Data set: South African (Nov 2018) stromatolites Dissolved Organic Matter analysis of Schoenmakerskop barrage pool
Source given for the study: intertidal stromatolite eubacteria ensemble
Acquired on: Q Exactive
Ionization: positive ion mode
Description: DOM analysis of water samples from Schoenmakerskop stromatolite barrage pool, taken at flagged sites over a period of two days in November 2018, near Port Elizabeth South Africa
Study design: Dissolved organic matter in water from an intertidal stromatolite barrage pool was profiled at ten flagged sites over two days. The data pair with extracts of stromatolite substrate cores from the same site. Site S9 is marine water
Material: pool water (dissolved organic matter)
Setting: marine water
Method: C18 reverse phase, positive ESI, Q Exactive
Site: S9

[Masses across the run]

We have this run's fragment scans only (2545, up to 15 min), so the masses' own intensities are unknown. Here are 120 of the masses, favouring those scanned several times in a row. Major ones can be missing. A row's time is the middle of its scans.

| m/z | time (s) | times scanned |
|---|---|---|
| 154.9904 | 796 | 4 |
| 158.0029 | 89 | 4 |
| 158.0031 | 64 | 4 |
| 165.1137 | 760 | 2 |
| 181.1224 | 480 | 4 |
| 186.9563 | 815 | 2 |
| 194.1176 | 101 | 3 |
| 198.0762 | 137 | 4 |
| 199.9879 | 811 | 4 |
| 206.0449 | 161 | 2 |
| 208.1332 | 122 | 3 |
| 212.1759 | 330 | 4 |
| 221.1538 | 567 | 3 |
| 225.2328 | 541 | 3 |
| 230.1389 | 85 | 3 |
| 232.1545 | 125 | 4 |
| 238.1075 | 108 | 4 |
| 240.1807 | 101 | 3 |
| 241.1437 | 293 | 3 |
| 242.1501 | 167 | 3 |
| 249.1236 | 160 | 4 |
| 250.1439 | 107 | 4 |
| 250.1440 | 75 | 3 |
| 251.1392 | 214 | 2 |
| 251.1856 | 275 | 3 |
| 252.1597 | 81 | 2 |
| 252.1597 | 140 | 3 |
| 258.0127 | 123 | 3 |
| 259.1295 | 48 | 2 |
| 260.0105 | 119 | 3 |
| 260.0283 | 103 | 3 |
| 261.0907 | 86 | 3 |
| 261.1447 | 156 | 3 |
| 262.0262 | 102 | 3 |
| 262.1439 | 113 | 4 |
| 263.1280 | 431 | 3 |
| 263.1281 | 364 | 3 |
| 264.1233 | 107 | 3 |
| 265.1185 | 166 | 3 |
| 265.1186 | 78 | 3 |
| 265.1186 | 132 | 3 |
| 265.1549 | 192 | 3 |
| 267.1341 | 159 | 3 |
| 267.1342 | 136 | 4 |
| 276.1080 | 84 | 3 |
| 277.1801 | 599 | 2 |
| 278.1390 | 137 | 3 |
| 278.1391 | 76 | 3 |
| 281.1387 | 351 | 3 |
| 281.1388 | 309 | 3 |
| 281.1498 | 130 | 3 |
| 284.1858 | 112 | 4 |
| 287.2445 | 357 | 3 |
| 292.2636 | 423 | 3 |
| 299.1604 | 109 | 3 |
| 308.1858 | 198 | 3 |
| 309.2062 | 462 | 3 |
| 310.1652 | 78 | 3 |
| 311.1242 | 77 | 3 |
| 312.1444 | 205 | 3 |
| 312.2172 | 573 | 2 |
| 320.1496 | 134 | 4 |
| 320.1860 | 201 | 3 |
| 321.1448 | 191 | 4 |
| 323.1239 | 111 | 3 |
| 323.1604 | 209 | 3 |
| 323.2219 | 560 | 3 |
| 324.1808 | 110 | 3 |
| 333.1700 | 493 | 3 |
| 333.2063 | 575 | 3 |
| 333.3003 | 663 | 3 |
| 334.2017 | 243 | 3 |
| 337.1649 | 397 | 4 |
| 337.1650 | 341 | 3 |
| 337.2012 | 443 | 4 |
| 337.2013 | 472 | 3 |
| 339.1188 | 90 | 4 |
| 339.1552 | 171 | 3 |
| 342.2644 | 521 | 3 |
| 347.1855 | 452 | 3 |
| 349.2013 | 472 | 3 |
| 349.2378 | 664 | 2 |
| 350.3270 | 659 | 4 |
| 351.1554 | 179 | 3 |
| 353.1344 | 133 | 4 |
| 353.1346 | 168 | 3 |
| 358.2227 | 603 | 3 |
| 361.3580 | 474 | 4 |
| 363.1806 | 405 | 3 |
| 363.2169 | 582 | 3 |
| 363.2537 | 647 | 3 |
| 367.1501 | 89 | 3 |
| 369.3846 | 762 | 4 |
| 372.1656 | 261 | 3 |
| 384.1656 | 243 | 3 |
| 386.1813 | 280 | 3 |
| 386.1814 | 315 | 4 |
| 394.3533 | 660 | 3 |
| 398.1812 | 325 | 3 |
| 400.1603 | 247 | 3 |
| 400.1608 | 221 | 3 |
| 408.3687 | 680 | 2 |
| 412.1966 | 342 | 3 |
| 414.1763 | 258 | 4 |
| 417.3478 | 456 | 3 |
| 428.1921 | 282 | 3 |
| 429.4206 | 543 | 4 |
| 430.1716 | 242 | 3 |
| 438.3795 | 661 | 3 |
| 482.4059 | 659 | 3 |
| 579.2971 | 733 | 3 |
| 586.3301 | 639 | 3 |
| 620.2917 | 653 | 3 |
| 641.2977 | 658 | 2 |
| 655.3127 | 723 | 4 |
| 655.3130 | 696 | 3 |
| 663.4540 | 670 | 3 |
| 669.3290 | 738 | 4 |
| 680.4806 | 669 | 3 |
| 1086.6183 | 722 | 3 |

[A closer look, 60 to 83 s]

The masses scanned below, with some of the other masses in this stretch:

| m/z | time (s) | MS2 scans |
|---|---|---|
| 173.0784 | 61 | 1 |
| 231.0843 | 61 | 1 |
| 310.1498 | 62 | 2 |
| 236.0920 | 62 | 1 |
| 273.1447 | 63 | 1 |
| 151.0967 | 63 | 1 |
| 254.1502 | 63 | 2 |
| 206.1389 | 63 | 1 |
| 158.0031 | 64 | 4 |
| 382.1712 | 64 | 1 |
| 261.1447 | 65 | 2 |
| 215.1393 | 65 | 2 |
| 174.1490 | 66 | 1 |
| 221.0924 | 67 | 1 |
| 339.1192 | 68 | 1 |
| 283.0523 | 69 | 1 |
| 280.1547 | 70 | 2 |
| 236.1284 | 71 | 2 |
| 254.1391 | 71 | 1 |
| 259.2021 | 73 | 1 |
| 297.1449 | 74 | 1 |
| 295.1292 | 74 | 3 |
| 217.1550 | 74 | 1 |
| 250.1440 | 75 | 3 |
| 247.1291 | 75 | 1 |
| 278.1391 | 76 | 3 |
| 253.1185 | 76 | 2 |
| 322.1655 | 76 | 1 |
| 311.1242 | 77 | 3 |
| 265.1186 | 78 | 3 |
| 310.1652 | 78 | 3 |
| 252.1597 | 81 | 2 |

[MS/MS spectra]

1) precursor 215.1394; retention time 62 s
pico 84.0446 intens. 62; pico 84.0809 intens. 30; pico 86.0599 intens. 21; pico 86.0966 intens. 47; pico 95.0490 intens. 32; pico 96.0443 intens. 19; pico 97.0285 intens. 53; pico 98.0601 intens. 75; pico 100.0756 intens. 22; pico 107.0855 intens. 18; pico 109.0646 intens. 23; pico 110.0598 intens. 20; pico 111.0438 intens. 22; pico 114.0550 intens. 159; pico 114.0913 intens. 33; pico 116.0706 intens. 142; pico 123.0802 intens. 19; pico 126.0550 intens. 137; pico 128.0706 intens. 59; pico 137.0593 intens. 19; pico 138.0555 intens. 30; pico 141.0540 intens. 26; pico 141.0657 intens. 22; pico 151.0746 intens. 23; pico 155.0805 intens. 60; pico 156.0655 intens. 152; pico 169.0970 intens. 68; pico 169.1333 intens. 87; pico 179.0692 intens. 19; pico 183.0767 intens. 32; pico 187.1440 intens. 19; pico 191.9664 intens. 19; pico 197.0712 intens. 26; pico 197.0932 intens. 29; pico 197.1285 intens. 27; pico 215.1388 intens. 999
C10H19N2O3+; most likely C10H18N2O3 as [M+H]+. No structure assigned. Confidence 0.85.
Assigned peaks: m/z 215.1388 precursor; m/z 197.1285 C10H17N2O2+ (loss of H2O); m/z 187.1440 C9H19N2O2+ (loss of CO); m/z 169.1333 C9H17N2O+ (loss of CH2O2); m/z 169.0970 C8H13N2O2+ (loss of C2H6O); m/z 156.0655 C7H10NO3+ (loss of C3H9N); m/z 155.0805 C7H11N2O2+ (loss of C3H8O); m/z 151.0746 C9H11O2+; m/z 141.0657 C6H9N2O2+ (loss of C4H10O); m/z 141.0540 C7H9O3+ (loss of C3H10N2); m/z 138.0555 C7H8NO2+; m/z 137.0593 C8H9O2+; m/z 128.0706 C6H10NO2+ (loss of C4H9NO); m/z 126.0550 C6H8NO2+ (loss of C4H11NO); m/z 123.0802 C8H11O+ (loss of C2H8N2O2); m/z 116.0706 C5H10NO2+ (loss of C5H9NO); m/z 114.0913 C6H12NO+; m/z 114.0550 C5H8NO2+; m/z 111.0438 C6H7O2+; m/z 110.0598 C6H8NO+; m/z 109.0646 C7H9O+; m/z 107.0855 C8H11+; m/z 100.0756 C5H10NO+; m/z 98.0601 C5H8NO+; m/z 97.0285 C5H5O2+; m/z 96.0443 C5H6NO+; m/z 95.0490 C6H7O+; m/z 86.0966 C5H12N+; m/z 86.0599 C4H8NO+; m/z 84.0809 C5H10N+; m/z 84.0446 C4H6NO+

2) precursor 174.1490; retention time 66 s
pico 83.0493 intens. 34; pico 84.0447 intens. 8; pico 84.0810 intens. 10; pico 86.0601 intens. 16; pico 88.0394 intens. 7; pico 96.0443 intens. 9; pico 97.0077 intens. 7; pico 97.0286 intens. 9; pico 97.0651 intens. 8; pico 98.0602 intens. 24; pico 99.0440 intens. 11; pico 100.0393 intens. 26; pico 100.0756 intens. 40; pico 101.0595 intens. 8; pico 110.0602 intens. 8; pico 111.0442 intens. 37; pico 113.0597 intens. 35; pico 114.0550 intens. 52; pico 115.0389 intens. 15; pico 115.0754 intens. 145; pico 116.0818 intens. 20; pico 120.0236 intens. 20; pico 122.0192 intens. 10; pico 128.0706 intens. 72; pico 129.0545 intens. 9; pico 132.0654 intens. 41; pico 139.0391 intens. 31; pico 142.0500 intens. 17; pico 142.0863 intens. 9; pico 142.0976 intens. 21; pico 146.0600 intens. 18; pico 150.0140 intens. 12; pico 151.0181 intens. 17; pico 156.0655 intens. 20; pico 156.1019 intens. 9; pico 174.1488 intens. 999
The ion is C9H20NO2+.

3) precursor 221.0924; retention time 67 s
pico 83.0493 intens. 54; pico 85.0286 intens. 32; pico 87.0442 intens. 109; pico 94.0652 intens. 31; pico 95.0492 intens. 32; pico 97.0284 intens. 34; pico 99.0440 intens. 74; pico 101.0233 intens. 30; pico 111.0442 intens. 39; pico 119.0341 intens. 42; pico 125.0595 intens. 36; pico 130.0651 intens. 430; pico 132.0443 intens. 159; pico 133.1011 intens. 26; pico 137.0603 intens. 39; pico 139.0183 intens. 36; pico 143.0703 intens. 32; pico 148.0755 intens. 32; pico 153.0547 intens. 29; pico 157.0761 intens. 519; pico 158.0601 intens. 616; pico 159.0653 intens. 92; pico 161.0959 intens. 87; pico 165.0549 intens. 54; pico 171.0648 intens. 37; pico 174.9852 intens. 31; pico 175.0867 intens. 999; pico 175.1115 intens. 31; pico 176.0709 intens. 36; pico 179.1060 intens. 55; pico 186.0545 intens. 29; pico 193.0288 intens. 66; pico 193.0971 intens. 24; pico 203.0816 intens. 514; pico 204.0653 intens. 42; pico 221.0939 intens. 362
Tentatively Oxindolylalanine, NC(CC1C(=O)Nc2ccccc21)C(=O)O (C11H12N2O3, [M+H]+). Confidence 0.60.
Ranked candidates for C11H12N2O3 [M+H]+: 0.60 Oxindolylalanine, NC(CC1C(=O)Nc2ccccc21)C(=O)O; 0.04 O=C(O)C1CC2c3ccccc3NOC2N1; 0.04 2-(3-amino-2-oxo-3,4-dihydro-1H-quinolin-4-yl)acetic acid, NC1C(=O)Nc2ccccc2C1CC(=O)O; 0.03 O=C(O)C1CC2(O)c3ccccc3NC2N1; 0.29 something else
Assigned peaks: m/z 221.0939 precursor; m/z 204.0653 C11H10NO3+ (loss of NH3); m/z 203.0816 C11H11N2O2+ (loss of H2O); m/z 175.0867 C10H11N2O+ (loss of CH2O2); m/z 165.0549 C9H9O3+ (loss of C2H4N2); m/z 158.0601 C10H8NO+ (loss of CH5NO2); m/z 157.0761 C10H9N2+ (loss of CH2O2 + H2O); m/z 132.0443 C8H6NO+ (loss of C3H7NO2); m/z 130.0651 C9H8N+ (loss of C2H5NO3); m/z 99.0440 C5H7O2+; m/z 87.0442 C4H7O2+; m/z 83.0493 C5H7O+

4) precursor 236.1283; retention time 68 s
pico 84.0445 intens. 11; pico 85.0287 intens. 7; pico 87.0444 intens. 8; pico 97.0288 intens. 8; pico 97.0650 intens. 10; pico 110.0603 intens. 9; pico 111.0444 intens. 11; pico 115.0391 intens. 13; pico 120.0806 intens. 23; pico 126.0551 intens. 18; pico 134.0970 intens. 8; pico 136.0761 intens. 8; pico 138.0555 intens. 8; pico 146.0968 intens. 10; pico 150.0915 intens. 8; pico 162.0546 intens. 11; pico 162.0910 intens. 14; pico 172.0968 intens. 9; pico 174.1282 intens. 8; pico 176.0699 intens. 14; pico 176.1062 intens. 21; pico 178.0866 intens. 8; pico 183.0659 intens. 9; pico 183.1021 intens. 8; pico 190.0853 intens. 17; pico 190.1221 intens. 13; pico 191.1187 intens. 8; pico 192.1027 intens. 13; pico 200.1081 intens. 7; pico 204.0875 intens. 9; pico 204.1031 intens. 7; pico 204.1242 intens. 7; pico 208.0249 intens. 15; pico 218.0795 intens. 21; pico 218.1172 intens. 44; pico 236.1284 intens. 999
C13H18NO3+; most likely C13H17NO3 as [M+H]+. No structure assigned. Confidence 0.71.
Assigned peaks: m/z 236.1284 precursor; m/z 218.1172 C13H16NO2+ (loss of H2O); m/z 192.1027 C11H14NO2+ (loss of C2H4O); m/z 190.1221 C12H16NO+ (loss of CH2O2); m/z 183.1021 C10H15O3+ (loss of C3H3N); m/z 178.0866 C10H12NO2+ (loss of C3H6O); m/z 176.1062 C11H14NO+ (loss of C2H4O2); m/z 176.0699 C10H10NO2+ (loss of C3H8O); m/z 174.1282 C12H16N+ (loss of CH2O3); m/z 172.0968 C8H14NO3+ (loss of C5H4); m/z 162.0910 C10H12NO+ (loss of C3H6O2); m/z 162.0546 C9H8NO2+ (loss of C4H10O); m/z 150.0915 C9H12NO+ (loss of C4H6O2); m/z 146.0968 C10H12N+ (loss of C3H6O3); m/z 138.0555 C7H8NO2+ (loss of C6H10O); m/z 136.0761 C8H10NO+; m/z 134.0970 C9H12N+; m/z 126.0551 C6H8NO2+; m/z 120.0806 C8H10N+; m/z 115.0391 C5H7O3+; m/z 111.0444 C6H7O2+; m/z 110.0603 C6H8NO+; m/z 97.0650 C6H9O+; m/z 97.0288 C5H5O2+; m/z 87.0444 C4H7O2+; m/z 85.0287 C4H5O2+; m/z 84.0445 C4H6NO+

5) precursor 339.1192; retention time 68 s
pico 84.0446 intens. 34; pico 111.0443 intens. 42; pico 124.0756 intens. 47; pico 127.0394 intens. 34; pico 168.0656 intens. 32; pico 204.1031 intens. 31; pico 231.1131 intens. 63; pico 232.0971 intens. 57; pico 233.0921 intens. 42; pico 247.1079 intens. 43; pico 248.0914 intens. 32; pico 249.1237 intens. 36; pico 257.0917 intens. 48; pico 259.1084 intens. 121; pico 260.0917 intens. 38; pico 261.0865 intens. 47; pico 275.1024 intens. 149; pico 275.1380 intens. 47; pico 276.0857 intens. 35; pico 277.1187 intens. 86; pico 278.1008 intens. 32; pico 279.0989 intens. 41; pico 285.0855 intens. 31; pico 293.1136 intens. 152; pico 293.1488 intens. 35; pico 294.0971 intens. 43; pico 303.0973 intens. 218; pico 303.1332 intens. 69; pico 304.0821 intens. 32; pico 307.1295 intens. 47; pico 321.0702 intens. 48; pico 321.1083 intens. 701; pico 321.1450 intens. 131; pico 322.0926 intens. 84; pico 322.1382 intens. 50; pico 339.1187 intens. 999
C15H19N2O7+; most likely C15H18N2O7 as [M+H]+. No structure assigned. Confidence 0.86.
Assigned peaks: m/z 339.1187 precursor; m/z 322.0926 C15H16NO7+ (loss of NH3); m/z 321.1083 C15H17N2O6+ (loss of H2O); m/z 304.0821 C15H14NO6+ (loss of H2O + NH3); m/z 303.0973 C15H15N2O5+ (loss of 2 H2O); m/z 294.0971 C14H16NO6+ (loss of CH3NO); m/z 293.1136 C14H17N2O5+ (loss of CH2O2); m/z 277.1187 C14H17N2O4+ (loss of CH2O3); m/z 276.0857 C14H14NO5+ (loss of CH5NO2); m/z 275.1024 C14H15N2O4+ (loss of CH2O2 + H2O); m/z 261.0865 C13H13N2O4+ (loss of C2H6O3); m/z 260.0917 C14H14NO4+ (loss of CH5NO3); m/z 259.1084 C14H15N2O3+ (loss of CH4O4); m/z 257.0917 C14H13N2O3+; m/z 249.1237 C13H17N2O3+ (loss of C2H2O4); m/z 248.0914 C13H14NO4+ (loss of C2H5NO3); m/z 247.1079 C13H15N2O3+ (loss of C2H4O4); m/z 233.0921 C12H13N2O3+; m/z 232.0971 C13H14NO3+; m/z 231.1131 C13H15N2O2+; m/z 168.0656 C8H10NO3+; m/z 127.0394 C6H7O3+; m/z 124.0756 C7H10NO+; m/z 111.0443 C6H7O2+; m/z 84.0446 C4H6NO+

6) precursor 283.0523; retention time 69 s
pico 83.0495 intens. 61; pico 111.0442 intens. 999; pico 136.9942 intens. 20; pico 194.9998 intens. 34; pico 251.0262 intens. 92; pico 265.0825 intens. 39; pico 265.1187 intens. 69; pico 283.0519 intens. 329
Candidate ion formulas, none certain: C17H12ClO2+, score 0.84. If C17H12ClO2+: fragments: 251.0262 C16H8ClO+, 111.0442 C6H7O2+, 83.0495 C5H7O+.

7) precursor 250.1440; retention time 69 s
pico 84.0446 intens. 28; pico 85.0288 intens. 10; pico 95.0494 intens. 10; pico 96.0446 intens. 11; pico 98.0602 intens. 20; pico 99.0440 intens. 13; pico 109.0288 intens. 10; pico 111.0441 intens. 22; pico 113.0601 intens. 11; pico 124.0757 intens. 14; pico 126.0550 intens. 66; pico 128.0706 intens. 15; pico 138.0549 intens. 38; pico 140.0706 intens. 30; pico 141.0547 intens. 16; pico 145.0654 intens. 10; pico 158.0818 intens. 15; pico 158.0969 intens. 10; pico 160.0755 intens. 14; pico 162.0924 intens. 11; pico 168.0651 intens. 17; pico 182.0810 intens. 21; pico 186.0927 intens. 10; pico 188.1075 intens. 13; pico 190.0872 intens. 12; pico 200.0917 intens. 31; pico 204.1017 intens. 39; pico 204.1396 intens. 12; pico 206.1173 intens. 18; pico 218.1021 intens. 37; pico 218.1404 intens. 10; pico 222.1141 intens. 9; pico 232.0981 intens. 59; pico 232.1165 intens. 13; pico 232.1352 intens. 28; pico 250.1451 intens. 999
The ion is C14H20NO3+. Confidence 0.99.
Assigned peaks: m/z 250.1451 precursor; m/z 206.1173 C12H16NO2+ (loss of C2H4O); m/z 204.1017 C12H14NO2+ (loss of C2H6O); m/z 190.0872 C11H12NO2+ (loss of C3H8O); m/z 188.1075 C12H14NO+ (loss of C2H6O2); m/z 182.0810 C9H12NO3+ (loss of C5H8); m/z 168.0651 C8H10NO3+ (loss of C6H10); m/z 160.0755 C10H10NO+ (loss of C4H10O2); m/z 158.0969 C11H12N+ (loss of C3H8O3); m/z 158.0818 C7H12NO3+ (loss of C7H8); m/z 145.0654 C10H9O+; m/z 141.0547 C7H9O3+; m/z 140.0706 C7H10NO2+; m/z 138.0549 C7H8NO2+; m/z 128.0706 C6H10NO2+; m/z 126.0550 C6H8NO2+; m/z 124.0757 C7H10NO+; m/z 113.0601 C6H9O2+; m/z 111.0441 C6H7O2+; m/z 109.0288 C6H5O2+; m/z 99.0440 C5H7O2+; m/z 98.0602 C5H8NO+; m/z 96.0446 C5H6NO+; m/z 95.0494 C6H7O+; m/z 85.0288 C4H5O2+; m/z 84.0446 C4H6NO+

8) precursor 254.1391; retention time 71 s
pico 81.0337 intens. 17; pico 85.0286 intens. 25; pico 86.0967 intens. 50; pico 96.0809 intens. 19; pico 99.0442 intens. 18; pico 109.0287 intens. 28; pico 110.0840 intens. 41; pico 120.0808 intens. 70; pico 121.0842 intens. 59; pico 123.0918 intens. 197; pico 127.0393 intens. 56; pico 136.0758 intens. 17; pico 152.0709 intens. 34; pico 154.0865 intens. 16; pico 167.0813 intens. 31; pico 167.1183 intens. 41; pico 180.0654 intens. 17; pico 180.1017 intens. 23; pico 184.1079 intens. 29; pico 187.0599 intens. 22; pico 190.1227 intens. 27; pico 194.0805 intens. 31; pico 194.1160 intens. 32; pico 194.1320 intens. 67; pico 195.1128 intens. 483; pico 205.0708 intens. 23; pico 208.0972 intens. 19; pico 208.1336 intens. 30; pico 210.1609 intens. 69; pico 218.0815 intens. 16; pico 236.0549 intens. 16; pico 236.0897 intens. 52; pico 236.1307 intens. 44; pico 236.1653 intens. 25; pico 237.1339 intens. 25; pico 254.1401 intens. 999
Best ion formula, uncertain: C13H20NO4+.

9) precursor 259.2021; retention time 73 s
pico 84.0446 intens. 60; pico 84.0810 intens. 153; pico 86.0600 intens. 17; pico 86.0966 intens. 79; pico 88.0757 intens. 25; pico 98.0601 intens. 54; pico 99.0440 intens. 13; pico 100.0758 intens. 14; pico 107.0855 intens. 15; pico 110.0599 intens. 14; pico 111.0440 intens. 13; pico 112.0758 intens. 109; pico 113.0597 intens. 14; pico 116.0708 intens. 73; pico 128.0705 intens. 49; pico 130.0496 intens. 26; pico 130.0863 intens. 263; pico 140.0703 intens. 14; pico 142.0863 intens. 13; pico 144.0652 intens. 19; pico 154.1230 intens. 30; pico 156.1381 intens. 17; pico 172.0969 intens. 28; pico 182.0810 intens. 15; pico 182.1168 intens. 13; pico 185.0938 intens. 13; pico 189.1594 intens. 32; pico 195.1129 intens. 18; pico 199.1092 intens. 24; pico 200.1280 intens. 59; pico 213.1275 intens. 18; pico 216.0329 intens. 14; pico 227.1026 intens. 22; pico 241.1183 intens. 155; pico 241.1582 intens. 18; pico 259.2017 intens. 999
Best ion formula, uncertain: C13H27N2O3+. Confidence 0.82. Class: Carboxylic acids and derivatives.
Assigned peaks: m/z 259.2017 precursor; m/z 200.1280 C10H18NO3+ (loss of C3H9N); m/z 189.1594 C9H21N2O2+ (loss of C4H6O); m/z 182.1168 C10H16NO2+; m/z 172.0969 C8H14NO3+ (loss of C5H13N); m/z 156.1381 C9H18NO+; m/z 154.1230 C9H16NO+; m/z 144.0652 C6H10NO3+; m/z 142.0863 C7H12NO2+; m/z 140.0703 C7H10NO2+; m/z 130.0863 C6H12NO2+; m/z 130.0496 C5H8NO3+; m/z 128.0705 C6H10NO2+; m/z 116.0708 C5H10NO2+; m/z 113.0597 C6H9O2+; m/z 112.0758 C6H10NO+; m/z 111.0440 C6H7O2+; m/z 110.0599 C6H8NO+; m/z 107.0855 C8H11+; m/z 100.0758 C5H10NO+; m/z 99.0440 C5H7O2+; m/z 98.0601 C5H8NO+; m/z 88.0757 C4H10NO+; m/z 86.0966 C5H12N+; m/z 86.0600 C4H8NO+; m/z 84.0810 C5H10N+; m/z 84.0446 C4H6NO+

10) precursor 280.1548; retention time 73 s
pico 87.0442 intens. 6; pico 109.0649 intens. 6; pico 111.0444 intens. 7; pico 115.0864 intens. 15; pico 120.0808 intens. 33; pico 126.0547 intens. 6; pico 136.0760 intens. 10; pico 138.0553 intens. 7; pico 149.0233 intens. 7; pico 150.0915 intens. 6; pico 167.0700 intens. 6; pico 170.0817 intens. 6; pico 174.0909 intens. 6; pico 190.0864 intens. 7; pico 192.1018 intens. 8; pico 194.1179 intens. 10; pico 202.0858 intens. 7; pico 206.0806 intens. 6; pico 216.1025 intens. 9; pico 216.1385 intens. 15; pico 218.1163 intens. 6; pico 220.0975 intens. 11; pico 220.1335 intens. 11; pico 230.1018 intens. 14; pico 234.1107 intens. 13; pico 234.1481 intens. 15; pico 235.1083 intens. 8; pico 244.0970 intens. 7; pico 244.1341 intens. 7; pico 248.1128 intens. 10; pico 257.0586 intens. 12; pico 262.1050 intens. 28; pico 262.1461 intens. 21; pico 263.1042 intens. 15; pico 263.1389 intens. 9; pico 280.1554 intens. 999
The ion is C15H22NO4+. Confidence 0.91.
Assigned peaks: m/z 280.1554 precursor; m/z 244.1341 C15H18NO2+ (loss of 2 H2O); m/z 234.1481 C14H20NO2+ (loss of CH2O2); m/z 220.1335 C13H18NO2+ (loss of C2H4O2); m/z 220.0975 C12H14NO3+ (loss of C3H8O); m/z 216.1385 C14H18NO+ (loss of CH2O2 + H2O); m/z 216.1025 C13H14NO2+; m/z 206.0806 C11H12NO3+ (loss of C4H10O); m/z 202.0858 C12H12NO2+; m/z 194.1179 C11H16NO2+ (loss of C4H6O2); m/z 192.1018 C11H14NO2+ (loss of C4H8O2); m/z 190.0864 C11H12NO2+ (loss of C4H10O2); m/z 174.0909 C11H12NO+; m/z 170.0817 C8H12NO3+; m/z 167.0700 C9H11O3+; m/z 150.0915 C9H12NO+; m/z 149.0233 C8H5O3+; m/z 138.0553 C7H8NO2+; m/z 136.0760 C8H10NO+; m/z 126.0547 C6H8NO2+; m/z 120.0808 C8H10N+; m/z 111.0444 C6H7O2+; m/z 109.0649 C7H9O+; m/z 87.0442 C4H7O2+

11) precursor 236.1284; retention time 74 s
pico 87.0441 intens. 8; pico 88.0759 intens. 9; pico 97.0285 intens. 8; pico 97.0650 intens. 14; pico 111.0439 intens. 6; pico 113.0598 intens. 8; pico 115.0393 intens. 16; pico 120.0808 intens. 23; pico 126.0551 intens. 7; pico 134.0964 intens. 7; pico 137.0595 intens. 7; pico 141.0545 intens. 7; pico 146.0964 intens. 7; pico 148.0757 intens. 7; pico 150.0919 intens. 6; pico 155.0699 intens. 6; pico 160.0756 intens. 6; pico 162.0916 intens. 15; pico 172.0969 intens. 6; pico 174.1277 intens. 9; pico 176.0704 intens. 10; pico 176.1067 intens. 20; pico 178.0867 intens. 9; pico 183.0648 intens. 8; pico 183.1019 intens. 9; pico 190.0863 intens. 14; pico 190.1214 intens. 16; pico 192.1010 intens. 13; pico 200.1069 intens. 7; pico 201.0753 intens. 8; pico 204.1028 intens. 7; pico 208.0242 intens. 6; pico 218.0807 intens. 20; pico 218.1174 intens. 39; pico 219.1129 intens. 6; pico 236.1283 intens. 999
The ion is C13H18NO3+. Confidence 1.00.
Assigned peaks: m/z 236.1283 precursor; m/z 218.1174 C13H16NO2+ (loss of H2O); m/z 204.1028 C12H14NO2+ (loss of CH4O); m/z 200.1069 C13H14NO+ (loss of 2 H2O); m/z 192.1010 C11H14NO2+ (loss of C2H4O); m/z 190.0863 C11H12NO2+ (loss of C2H6O); m/z 183.1019 C10H15O3+ (loss of C3H3N); m/z 178.0867 C10H12NO2+ (loss of C3H6O); m/z 176.1067 C11H14NO+ (loss of C2H4O2); m/z 176.0704 C10H10NO2+ (loss of C3H8O); m/z 174.1277 C12H16N+ (loss of CH2O3); m/z 172.0969 C8H14NO3+ (loss of C5H4); m/z 162.0916 C10H12NO+ (loss of C3H6O2); m/z 160.0756 C10H10NO+ (loss of C3H8O2); m/z 155.0699 C8H11O3+ (loss of C5H7N); m/z 150.0919 C9H12NO+ (loss of C4H6O2); m/z 148.0757 C9H10NO+ (loss of C4H8O2); m/z 146.0964 C10H12N+ (loss of C3H6O3); m/z 141.0545 C7H9O3+ (loss of C6H9N); m/z 137.0595 C8H9O2+ (loss of C5H9NO); m/z 134.0964 C9H12N+; m/z 126.0551 C6H8NO2+; m/z 120.0808 C8H10N+; m/z 115.0393 C5H7O3+; m/z 113.0598 C6H9O2+; m/z 111.0439 C6H7O2+; m/z 97.0650 C6H9O+; m/z 97.0285 C5H5O2+; m/z 88.0759 C4H10NO+; m/z 87.0441 C4H7O2+

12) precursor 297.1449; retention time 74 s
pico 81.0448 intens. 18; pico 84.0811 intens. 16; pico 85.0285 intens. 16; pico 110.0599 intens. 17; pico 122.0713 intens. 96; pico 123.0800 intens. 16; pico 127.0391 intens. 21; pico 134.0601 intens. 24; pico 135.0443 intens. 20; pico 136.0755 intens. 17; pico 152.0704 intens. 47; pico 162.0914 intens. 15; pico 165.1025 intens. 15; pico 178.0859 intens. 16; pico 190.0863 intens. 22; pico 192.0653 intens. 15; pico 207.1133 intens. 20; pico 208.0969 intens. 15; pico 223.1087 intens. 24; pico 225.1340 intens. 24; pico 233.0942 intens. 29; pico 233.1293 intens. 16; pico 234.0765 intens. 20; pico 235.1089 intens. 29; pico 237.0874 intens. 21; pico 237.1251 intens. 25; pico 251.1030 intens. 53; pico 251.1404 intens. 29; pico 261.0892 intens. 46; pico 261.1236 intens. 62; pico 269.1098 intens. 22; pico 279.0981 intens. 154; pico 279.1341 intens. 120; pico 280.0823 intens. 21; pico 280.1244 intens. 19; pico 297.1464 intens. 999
Losses from the precursor: H2O to 279.1341, 2 H2O to 261.1236, CH2O2 to 251.1404, C2H6O to 251.1030. Low-mass fragments fit 165.1025 C9H13N2O+, 152.0704 C8H10NO2+, 136.0755 C8H10NO+, 127.0391 C6H7O3+, 123.0800 C8H11O+, 122.0713 C6H8N3+, 110.0599 C6H8NO+, 85.0285 C4H5O2+, 84.0811 C5H10N+, 81.0448 C4H5N2+.

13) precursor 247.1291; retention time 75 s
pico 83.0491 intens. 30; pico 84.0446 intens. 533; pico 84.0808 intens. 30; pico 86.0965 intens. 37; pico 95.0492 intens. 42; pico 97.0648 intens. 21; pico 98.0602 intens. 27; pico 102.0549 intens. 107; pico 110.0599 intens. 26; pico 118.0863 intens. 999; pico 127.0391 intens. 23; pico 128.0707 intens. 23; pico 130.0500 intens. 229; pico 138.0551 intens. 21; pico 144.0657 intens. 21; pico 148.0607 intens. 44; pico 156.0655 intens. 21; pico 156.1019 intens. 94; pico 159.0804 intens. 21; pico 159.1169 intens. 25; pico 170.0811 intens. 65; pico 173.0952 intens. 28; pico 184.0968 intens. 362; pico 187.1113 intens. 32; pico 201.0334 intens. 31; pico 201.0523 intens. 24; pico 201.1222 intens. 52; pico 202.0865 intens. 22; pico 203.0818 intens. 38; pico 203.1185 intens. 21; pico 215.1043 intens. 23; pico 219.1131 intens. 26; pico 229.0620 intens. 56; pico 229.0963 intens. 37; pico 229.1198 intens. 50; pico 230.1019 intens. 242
Tentatively gamma-glutamylvaline, CC(C)C(NC(=O)CCC(N)C(=O)O)C(=O)O (C10H18N2O5, [M+H]+). Confidence 0.70. Class: Carboxylic acids and derivatives.
Ranked candidates for C10H18N2O5 [M+H]+: 0.70 gamma-glutamylvaline, CC(C)C(NC(=O)CCC(N)C(=O)O)C(=O)O; 0.08 2-amino-5-[[(1S)-1-carboxybutyl]amino]-5-oxopentanoic acid, CCCC(NC(=O)CCC(N)C(=O)O)C(=O)O; 0.22 something else
Assigned peaks: m/z 230.1019 C10H16NO5+ (loss of NH3); m/z 184.0968 C9H14NO3+ (loss of CH5NO2); m/z 170.0811 C8H12NO3+ (loss of C2H7NO2); m/z 156.1019 C8H14NO2+ (loss of C2H5NO3); m/z 148.0607 C5H10NO4+ (loss of C5H9NO); m/z 130.0500 C5H8NO3+; m/z 118.0863 C5H12NO2+; m/z 102.0549 C4H8NO2+; m/z 95.0492 C6H7O+; m/z 84.0446 C4H6NO+

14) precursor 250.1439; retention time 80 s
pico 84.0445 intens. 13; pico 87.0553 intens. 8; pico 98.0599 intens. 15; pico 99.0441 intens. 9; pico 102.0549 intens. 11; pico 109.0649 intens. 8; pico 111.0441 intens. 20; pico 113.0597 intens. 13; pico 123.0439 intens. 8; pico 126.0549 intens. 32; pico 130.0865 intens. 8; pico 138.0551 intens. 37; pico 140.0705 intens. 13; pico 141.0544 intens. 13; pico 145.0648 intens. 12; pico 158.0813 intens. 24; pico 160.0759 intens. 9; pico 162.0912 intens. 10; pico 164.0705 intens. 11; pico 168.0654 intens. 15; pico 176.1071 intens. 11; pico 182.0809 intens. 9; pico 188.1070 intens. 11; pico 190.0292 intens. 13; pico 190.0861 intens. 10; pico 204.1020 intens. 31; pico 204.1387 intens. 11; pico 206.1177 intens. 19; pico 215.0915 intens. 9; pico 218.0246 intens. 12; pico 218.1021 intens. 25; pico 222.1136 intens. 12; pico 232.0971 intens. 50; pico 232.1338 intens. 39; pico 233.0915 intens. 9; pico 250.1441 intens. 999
The ion is C14H20NO3+. Confidence 0.99.
Assigned peaks: m/z 250.1441 precursor; m/z 232.1338 C14H18NO2+ (loss of H2O); m/z 206.1177 C12H16NO2+ (loss of C2H4O); m/z 204.1387 C13H18NO+ (loss of CH2O2); m/z 204.1020 C12H14NO2+ (loss of C2H6O); m/z 190.0861 C11H12NO2+ (loss of C3H8O); m/z 188.1070 C12H14NO+ (loss of C2H6O2); m/z 182.0809 C9H12NO3+ (loss of C5H8); m/z 176.1071 C11H14NO+ (loss of C3H6O2); m/z 168.0654 C8H10NO3+ (loss of C6H10); m/z 164.0705 C9H10NO2+ (loss of C5H10O); m/z 162.0912 C10H12NO+ (loss of C4H8O2); m/z 160.0759 C10H10NO+ (loss of C4H10O2); m/z 158.0813 C7H12NO3+ (loss of C7H8); m/z 145.0648 C10H9O+; m/z 141.0544 C7H9O3+; m/z 140.0705 C7H10NO2+; m/z 138.0551 C7H8NO2+; m/z 130.0865 C6H12NO2+; m/z 126.0549 C6H8NO2+; m/z 123.0439 C7H7O2+; m/z 113.0597 C6H9O2+; m/z 111.0441 C6H7O2+; m/z 109.0649 C7H9O+; m/z 102.0549 C4H8NO2+; m/z 99.0441 C5H7O2+; m/z 98.0599 C5H8NO+; m/z 84.0445 C4H6NO+

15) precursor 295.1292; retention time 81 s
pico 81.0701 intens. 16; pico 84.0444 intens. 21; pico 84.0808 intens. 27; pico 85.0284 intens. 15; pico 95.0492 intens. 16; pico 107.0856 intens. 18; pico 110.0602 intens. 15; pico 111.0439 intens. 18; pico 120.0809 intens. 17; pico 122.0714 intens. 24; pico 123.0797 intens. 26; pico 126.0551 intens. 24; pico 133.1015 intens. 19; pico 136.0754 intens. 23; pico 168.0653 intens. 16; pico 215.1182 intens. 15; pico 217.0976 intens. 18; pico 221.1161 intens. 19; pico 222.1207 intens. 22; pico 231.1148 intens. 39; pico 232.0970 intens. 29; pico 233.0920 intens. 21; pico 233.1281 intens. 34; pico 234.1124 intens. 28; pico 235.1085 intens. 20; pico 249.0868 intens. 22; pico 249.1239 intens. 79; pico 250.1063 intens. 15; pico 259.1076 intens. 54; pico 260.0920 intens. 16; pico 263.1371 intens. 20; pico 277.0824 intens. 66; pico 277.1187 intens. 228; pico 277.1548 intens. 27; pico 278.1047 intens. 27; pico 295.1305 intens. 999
The ion is C14H19N2O5+. Confidence 1.00.
Assigned peaks: m/z 295.1305 precursor; m/z 277.1187 C14H17N2O4+ (loss of H2O); m/z 260.0920 C14H14NO4+ (loss of H2O + NH3); m/z 259.1076 C14H15N2O3+ (loss of 2 H2O); m/z 249.1239 C13H17N2O3+ (loss of CH2O2); m/z 249.0868 C12H13N2O4+ (loss of C2H6O); m/z 235.1085 C12H15N2O3+ (loss of C2H4O2); m/z 234.1124 C13H16NO3+ (loss of CH3NO2); m/z 233.1281 C13H17N2O2+ (loss of CH2O3); m/z 233.0920 C12H13N2O3+ (loss of C2H6O2); m/z 232.0970 C13H14NO3+ (loss of CH5NO2); m/z 217.0976 C12H13N2O2+ (loss of C2H6O3); m/z 215.1182 C13H15N2O+ (loss of CH4O4); m/z 168.0653 C8H10NO3+; m/z 136.0754 C8H10NO+; m/z 133.1015 C10H13+; m/z 126.0551 C6H8NO2+; m/z 123.0797 C8H11O+; m/z 120.0809 C8H10N+; m/z 111.0439 C6H7O2+; m/z 110.0602 C6H8NO+; m/z 107.0856 C8H11+; m/z 95.0492 C6H7O+; m/z 85.0284 C4H5O2+; m/z 84.0808 C5H10N+; m/z 84.0444 C4H6NO+; m/z 81.0701 C6H9+

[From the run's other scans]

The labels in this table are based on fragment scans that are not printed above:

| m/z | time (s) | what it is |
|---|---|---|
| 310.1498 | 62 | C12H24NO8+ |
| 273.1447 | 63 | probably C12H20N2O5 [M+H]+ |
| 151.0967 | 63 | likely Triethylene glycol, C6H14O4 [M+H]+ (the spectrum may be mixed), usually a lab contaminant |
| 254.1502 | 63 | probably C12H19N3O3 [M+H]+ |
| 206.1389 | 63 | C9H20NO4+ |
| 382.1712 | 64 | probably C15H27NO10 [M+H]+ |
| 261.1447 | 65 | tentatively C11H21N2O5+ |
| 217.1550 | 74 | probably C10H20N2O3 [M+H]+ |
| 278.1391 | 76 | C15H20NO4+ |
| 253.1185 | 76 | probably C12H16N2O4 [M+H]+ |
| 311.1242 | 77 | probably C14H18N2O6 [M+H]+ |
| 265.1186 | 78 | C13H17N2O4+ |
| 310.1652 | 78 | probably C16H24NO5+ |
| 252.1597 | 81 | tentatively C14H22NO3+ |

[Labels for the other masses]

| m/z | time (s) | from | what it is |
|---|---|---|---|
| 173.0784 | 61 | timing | probably [M+Na]+ of the molecule that gives 151.0967 (likely Triethylene glycol), usually a lab contaminant |
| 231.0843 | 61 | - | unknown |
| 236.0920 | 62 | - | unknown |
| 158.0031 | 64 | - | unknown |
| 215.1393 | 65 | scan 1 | probably C10H18N2O3 [M+H]+ |
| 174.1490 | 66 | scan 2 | probably C9H20NO2+ |
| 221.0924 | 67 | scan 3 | tentatively Oxindolylalanine, C11H12N2O3 [M+H]+ |
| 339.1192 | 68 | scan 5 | probably C15H18N2O7 [M+H]+ |
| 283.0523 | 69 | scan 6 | unknown |
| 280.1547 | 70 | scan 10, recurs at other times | C15H22NO4+ (perhaps background, or a peak's tail) |
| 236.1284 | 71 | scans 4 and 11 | probably C13H17NO3 [M+H]+ |
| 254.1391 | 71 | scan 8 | tentatively C13H20NO4+ |
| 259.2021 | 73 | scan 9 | tentatively C13H27N2O3+ |
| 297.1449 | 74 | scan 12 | unknown |
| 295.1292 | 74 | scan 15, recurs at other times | C14H19N2O5+ (perhaps background, or a peak's tail) |
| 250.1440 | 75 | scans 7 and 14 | C14H20NO3+ |
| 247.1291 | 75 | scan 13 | tentatively gamma-glutamylvaline, C10H18N2O5 [M+H]+ |
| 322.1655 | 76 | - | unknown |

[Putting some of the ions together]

- At 63 s, 2 masses probably come from one molecule, likely Triethylene glycol (C6H14O4), usually a lab contaminant: 151.0967 [M+H]+ and 173.0784 [M+Na]+.